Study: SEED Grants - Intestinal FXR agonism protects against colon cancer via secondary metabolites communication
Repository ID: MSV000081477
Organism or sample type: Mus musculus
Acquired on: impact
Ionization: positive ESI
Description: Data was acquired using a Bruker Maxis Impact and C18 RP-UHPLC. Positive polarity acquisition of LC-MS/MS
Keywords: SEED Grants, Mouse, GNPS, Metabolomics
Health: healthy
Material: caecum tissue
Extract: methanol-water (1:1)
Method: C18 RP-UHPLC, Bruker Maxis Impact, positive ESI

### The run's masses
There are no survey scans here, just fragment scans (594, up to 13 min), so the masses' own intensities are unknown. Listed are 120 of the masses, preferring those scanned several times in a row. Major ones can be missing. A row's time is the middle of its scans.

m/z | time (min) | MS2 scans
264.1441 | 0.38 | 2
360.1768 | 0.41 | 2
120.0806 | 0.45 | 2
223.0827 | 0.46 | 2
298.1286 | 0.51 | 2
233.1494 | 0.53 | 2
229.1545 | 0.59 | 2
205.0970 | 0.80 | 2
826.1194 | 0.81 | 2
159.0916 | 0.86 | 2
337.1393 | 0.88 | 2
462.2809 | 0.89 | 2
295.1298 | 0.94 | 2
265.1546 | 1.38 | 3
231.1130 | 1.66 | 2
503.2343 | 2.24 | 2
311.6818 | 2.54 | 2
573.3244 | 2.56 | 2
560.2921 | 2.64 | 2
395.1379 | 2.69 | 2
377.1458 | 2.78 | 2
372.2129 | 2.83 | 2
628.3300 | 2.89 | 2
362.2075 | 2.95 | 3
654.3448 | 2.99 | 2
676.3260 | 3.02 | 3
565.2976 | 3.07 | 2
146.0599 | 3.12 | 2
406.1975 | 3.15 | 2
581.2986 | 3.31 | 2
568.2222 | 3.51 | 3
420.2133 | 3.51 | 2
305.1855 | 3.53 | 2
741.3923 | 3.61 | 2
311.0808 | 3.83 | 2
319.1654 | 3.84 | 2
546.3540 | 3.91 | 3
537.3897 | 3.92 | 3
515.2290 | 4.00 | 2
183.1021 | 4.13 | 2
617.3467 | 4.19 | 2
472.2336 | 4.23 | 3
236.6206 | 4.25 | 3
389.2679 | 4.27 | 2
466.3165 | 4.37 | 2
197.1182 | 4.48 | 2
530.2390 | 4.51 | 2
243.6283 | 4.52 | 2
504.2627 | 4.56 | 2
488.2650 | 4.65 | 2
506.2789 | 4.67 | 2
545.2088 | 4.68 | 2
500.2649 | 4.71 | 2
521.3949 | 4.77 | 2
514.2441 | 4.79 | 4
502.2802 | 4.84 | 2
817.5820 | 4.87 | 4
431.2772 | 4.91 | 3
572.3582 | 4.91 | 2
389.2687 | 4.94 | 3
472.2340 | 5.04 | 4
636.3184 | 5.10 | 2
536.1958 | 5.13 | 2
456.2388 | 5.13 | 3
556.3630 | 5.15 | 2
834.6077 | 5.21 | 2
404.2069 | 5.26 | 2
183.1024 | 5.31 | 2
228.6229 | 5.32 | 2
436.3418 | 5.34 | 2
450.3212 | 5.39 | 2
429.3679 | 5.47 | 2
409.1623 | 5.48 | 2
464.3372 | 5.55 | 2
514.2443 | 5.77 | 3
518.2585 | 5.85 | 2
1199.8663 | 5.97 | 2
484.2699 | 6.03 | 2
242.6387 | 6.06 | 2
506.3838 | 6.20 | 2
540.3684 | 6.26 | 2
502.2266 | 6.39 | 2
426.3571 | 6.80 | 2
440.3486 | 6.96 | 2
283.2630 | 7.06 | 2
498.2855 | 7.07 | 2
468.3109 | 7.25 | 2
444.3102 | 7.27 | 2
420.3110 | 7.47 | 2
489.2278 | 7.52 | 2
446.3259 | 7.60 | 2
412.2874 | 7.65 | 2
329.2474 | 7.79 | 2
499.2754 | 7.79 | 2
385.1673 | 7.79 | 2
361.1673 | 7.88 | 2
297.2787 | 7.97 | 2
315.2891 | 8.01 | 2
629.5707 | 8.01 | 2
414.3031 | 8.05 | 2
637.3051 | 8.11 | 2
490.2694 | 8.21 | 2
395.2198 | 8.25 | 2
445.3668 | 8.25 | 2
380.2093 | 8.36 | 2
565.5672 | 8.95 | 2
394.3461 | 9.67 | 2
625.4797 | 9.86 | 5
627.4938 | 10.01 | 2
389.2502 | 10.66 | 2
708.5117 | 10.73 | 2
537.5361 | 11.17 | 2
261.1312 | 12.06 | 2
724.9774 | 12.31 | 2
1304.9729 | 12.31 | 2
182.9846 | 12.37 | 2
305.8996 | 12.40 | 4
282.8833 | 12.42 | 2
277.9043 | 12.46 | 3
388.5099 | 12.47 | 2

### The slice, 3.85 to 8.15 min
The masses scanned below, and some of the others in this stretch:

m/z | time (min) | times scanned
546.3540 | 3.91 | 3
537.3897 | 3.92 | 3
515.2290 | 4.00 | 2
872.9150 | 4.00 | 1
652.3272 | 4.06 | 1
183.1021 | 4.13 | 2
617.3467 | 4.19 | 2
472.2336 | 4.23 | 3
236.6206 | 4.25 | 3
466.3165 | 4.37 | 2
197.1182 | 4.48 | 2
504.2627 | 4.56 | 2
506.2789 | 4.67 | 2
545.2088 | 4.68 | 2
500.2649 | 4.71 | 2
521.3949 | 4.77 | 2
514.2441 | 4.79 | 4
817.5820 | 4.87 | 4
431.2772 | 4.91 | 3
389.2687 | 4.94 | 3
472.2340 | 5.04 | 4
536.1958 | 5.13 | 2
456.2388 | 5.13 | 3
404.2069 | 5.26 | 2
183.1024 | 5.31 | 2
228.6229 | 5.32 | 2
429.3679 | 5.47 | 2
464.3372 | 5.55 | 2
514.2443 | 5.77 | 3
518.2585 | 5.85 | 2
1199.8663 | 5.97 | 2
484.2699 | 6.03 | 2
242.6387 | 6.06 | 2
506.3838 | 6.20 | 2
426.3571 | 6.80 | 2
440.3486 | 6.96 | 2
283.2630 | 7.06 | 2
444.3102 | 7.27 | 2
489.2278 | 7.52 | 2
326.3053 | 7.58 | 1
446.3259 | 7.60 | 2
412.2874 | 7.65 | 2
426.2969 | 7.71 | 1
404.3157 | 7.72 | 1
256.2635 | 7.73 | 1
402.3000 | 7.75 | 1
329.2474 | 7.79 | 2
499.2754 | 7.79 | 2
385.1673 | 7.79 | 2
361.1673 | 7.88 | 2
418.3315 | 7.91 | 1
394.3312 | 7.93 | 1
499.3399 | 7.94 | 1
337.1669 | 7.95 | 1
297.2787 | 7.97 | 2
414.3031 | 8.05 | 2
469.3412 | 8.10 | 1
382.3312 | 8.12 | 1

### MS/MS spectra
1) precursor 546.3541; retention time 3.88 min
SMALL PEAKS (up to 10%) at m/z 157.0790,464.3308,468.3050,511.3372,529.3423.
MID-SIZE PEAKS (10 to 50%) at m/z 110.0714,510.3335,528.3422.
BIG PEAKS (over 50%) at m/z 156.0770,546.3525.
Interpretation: Fragment formulas: 528.3422 C30H46N3O5+, 510.3335 C30H44N3O4+, 156.0770 C6H10N3O2+, 110.0714 C5H8N3+. Likely formula C30H47N3O6 ([M+H]+, ion C30H48N3O6+). (p = 0.94).
Candidates for C30H47N3O6 [M+H]+, with the chance of each:
- 14% His-CA, CC(CCC(=O)NC(Cc1cnc[nH]1)C(=O)O)C1CCC2C3C(O)CC4CC(O)CCC4(C)C3CC(O)C12C
- 8% His-bMCA, CC(CCC(=O)NC(Cc1cnc[nH]1)C(=O)O)C1CCC2C3C(O)C(O)C4CC(O)CCC4(C)C3CCC12C (in silico)
- 78% none of these

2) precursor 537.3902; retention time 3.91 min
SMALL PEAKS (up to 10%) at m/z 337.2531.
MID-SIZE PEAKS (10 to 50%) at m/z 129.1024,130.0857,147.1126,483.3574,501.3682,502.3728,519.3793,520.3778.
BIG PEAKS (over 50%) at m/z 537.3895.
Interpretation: Peaks explained: 519.3793 C30H51N2O5+, 501.3682 C30H49N2O4+, 483.3574 C30H47N2O3+, 147.1126 C6H15N2O2+, 130.0857 C6H12NO2+, 129.1024 C6H13N2O+. Likely formula C30H52N2O6 ([M+H]+, ion C30H53N2O6+). (p = 0.97) Likely class: Steroids and steroid derivatives.

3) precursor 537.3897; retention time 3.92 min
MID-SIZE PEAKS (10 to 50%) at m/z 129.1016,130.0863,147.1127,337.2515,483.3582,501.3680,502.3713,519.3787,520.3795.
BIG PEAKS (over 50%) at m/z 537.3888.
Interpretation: Peaks explained: 519.3787 C30H51N2O5+, 501.3680 C30H49N2O4+, 147.1127 C6H15N2O2+, 130.0863 C6H12NO2+. Likely formula C30H52N2O6 ([M+H]+, ion C30H53N2O6+). (p = 0.98) Likely class: Steroids and steroid derivatives.

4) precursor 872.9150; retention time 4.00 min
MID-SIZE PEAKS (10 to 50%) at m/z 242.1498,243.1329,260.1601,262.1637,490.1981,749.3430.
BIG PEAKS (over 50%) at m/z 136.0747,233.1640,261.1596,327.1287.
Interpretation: No confident match or formula.

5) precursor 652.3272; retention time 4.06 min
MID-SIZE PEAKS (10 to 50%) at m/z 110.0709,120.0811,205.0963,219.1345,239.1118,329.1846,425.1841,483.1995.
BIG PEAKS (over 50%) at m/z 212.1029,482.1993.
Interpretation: By mass alone: 120.0811 C8H10N+, 110.0709 C5H8N3+. Possible markers: 120.0811 (phenylalanine immonium), 110.0709 (histidine immonium).

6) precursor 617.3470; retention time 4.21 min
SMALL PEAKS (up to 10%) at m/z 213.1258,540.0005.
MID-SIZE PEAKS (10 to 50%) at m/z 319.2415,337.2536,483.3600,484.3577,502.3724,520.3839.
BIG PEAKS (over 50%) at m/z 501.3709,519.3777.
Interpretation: Peaks explained: 519.3777 C30H51N2O5+, 501.3709 C27H53N2O4S+, 483.3600 C27H51N2O3S+. Likely formula C30H52N2O9S ([M+H]+, ion C30H53N2O9S+). (p = 0.94). Likely class: Steroids and steroid derivatives.
Candidates for C30H52N2O9S [M+H]+, with the chance of each:
- 11% CC(CCC(=O)NC(CCCCN)C(=O)O)C1CCC2C3C(O)CC4CC(OS(=O)(=O)O)CCC4(C)C3CC(O)C12C (in silico)
- 89% none of these

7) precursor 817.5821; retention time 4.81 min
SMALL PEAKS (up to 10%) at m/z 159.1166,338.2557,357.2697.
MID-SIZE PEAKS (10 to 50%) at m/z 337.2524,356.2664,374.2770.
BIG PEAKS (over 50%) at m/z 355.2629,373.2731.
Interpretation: Peaks explained: 373.2731 C24H37O3+, 355.2629 C24H35O2+. The ion is C48H81O10+. (p = 1.00)

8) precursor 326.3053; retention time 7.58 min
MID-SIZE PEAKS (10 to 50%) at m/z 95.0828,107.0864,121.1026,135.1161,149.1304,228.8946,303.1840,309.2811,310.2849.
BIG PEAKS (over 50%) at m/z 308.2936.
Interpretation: Mass differences fit H2O to 308.2936. Fragments: 308.2936 C20H38NO+, 135.1161 C10H15+. The ion is C20H40NO2+.

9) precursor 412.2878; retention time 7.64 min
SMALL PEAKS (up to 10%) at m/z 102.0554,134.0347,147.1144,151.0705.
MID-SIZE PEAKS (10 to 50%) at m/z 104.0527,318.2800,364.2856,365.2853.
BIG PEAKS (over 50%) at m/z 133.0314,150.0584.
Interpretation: Assigned ions: 150.0584 C5H12NO2S+, 133.0314 C5H9O2S+, 104.0527 C4H10NS+, 102.0554 C4H8NO2+. A weak lead: FA 18:2 amide of methionine, C23H41NO3S, [M+H]+. (p = 0.59)

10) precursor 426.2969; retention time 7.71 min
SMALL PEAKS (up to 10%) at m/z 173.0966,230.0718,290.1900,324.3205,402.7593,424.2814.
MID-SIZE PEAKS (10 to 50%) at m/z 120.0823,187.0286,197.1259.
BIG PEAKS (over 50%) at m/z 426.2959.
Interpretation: Tentative composition C25H41NNaO3+. Another ion of the same compound would help confirm this.

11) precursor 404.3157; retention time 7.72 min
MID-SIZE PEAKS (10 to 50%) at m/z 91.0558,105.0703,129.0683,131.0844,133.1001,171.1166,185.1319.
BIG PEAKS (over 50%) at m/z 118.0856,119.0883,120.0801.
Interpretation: Likely formula C25H41NO3 ([M+H]+, ion C25H42NO3+). This scan alone may not settle the call. (p = 0.91)

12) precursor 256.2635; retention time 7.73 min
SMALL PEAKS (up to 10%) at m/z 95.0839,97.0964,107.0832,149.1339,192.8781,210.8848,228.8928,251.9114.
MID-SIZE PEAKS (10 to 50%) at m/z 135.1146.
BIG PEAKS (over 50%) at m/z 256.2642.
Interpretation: The ion is C16H34NO+. This scan alone may not settle the call.

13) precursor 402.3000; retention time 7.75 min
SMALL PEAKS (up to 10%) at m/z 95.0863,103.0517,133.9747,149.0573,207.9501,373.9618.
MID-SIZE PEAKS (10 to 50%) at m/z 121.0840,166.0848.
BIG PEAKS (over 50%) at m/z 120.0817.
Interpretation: The ion is C25H40NO3+. This scan alone may not settle the call.

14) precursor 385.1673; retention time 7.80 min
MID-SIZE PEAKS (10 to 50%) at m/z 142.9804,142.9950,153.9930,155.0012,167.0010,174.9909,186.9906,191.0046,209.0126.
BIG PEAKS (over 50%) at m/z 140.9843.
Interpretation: Likely metal adduct ion. (p = 0.65)

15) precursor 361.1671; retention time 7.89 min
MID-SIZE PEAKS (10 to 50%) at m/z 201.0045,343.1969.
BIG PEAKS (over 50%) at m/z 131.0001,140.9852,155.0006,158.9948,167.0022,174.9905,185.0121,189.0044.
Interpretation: Likely metal adduct ion. This scan alone may not settle the call. (p = 0.81)

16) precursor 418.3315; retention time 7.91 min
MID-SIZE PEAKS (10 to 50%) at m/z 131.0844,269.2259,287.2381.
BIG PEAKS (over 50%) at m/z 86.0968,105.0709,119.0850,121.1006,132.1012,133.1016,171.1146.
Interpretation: Assigned product ions: 269.2259 C20H29+, 133.1016 C10H13+, 132.1012 C6H14NO2+, 121.1006 C9H13+, 119.0850 C9H11+, 86.0968 C5H12N+. Likely formula C26H43NO3 ([M+H]+, ion C26H44NO3+). (p = 0.91)

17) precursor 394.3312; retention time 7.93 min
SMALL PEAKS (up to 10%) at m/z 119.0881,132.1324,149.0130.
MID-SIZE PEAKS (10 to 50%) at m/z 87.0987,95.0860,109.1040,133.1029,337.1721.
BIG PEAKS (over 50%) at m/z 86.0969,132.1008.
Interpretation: Probably FA 18:2 amide of leucine, C24H43NO3, as [M+H]+. (p = 0.76)

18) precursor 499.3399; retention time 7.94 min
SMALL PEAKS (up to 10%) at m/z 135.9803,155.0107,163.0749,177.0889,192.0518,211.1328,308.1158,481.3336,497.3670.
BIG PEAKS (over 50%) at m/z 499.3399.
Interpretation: Tentative composition C24H52O8P+. This scan alone may not settle the call.

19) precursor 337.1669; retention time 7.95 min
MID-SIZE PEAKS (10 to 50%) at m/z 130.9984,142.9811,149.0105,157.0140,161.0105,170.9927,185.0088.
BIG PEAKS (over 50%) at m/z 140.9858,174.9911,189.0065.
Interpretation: Likely metal adduct ion. (p = 0.71)

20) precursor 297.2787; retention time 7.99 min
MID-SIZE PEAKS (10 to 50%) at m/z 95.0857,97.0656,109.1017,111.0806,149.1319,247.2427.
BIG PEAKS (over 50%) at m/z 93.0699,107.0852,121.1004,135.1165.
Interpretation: Assigned ions: 135.1165 C10H15+, 121.1004 C9H13+. Likely formula C19H36O2 ([M+H]+, ion C19H37O2+). (p = 0.82) Likely class: Fatty Acyls.

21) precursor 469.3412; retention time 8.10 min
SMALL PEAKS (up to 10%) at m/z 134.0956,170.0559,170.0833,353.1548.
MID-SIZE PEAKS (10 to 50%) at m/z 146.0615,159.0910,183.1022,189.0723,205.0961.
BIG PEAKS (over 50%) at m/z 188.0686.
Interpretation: Assigned ions: 205.0961 C11H13N2O2+, 183.1022 C10H15O3+, 159.0910 C10H11N2+, 134.0956 C9H12N+. The ion is C29H45N2O3+. Some main peaks are unassigned, so the spectrum may be mixed.

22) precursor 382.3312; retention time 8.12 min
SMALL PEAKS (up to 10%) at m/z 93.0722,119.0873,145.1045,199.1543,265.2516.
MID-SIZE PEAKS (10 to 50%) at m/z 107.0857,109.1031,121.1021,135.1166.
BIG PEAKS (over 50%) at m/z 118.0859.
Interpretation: Assigned product ions: 135.1166 C10H15+, 118.0859 C5H12NO2+. A weak lead: FA 18:1 amide of valine, C23H43NO3, [M+H]+. (p = 0.50)

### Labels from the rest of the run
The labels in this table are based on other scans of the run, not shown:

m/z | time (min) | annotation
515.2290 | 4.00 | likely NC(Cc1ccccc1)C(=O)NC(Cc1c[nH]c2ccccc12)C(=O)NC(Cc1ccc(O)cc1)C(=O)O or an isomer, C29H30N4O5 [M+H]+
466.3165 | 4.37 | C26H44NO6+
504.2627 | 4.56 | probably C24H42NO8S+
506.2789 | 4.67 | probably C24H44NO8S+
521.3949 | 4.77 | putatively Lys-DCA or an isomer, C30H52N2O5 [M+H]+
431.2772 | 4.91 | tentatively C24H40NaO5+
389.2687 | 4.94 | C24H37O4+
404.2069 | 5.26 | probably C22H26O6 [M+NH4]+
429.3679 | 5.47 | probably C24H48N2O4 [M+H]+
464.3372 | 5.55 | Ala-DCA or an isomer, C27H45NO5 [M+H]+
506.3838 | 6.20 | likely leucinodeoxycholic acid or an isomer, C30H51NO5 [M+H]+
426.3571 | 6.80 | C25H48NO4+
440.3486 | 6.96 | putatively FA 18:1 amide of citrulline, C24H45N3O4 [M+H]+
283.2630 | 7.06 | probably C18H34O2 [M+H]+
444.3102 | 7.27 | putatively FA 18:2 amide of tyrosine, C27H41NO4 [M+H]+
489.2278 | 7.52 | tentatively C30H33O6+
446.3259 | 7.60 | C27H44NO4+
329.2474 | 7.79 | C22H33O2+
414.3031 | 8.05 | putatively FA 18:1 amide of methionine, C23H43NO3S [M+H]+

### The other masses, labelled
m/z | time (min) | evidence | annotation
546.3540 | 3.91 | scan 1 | probably C30H47N3O6 [M+H]+
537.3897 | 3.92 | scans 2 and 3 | probably C30H52N2O6 [M+H]+
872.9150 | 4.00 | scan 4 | unlabelled
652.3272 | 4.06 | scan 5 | unlabelled
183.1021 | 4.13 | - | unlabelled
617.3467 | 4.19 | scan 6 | probably C30H52N2O9S [M+H]+
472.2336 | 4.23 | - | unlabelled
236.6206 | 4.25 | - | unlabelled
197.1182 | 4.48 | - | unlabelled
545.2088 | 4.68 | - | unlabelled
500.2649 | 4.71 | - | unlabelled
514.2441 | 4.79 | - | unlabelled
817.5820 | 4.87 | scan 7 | C48H81O10+
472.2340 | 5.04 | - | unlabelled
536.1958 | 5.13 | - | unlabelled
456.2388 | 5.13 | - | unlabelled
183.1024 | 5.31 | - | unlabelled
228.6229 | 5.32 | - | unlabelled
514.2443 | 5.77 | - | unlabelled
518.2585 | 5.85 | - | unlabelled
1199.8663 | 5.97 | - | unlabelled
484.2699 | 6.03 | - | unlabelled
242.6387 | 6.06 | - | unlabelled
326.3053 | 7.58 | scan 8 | probably C20H40NO2+
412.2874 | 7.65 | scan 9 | tentatively FA 18:2 amide of methionine, C23H41NO3S [M+H]+
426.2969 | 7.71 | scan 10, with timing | probably [M+Na]+ of the molecule that gives 404.3157 (C25H41NO3)
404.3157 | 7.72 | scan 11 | probably C25H41NO3 [M+H]+
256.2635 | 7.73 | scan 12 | probably C16H34NO+
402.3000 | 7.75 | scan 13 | probably C25H40NO3+
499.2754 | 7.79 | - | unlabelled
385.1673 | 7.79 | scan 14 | probably a metal adduct ion
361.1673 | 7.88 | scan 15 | probably a metal adduct ion
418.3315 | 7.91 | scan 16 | probably C26H43NO3 [M+H]+
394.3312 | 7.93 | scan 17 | likely FA 18:2 amide of leucine, C24H43NO3 [M+H]+
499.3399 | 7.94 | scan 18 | tentatively C24H52O8P+
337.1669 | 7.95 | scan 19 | probably a metal adduct ion
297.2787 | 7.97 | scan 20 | probably C19H36O2 [M+H]+
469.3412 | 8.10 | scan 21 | probably C29H45N2O3+ (the spectrum may be mixed)
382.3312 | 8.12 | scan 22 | tentatively FA 18:1 amide of valine, C23H43NO3 [M+H]+

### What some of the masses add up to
- At 7.72 min, 2 masses probably come from one molecule, C25H41NO3: 404.3157 [M+H]+ and 426.2969 [M+Na]+.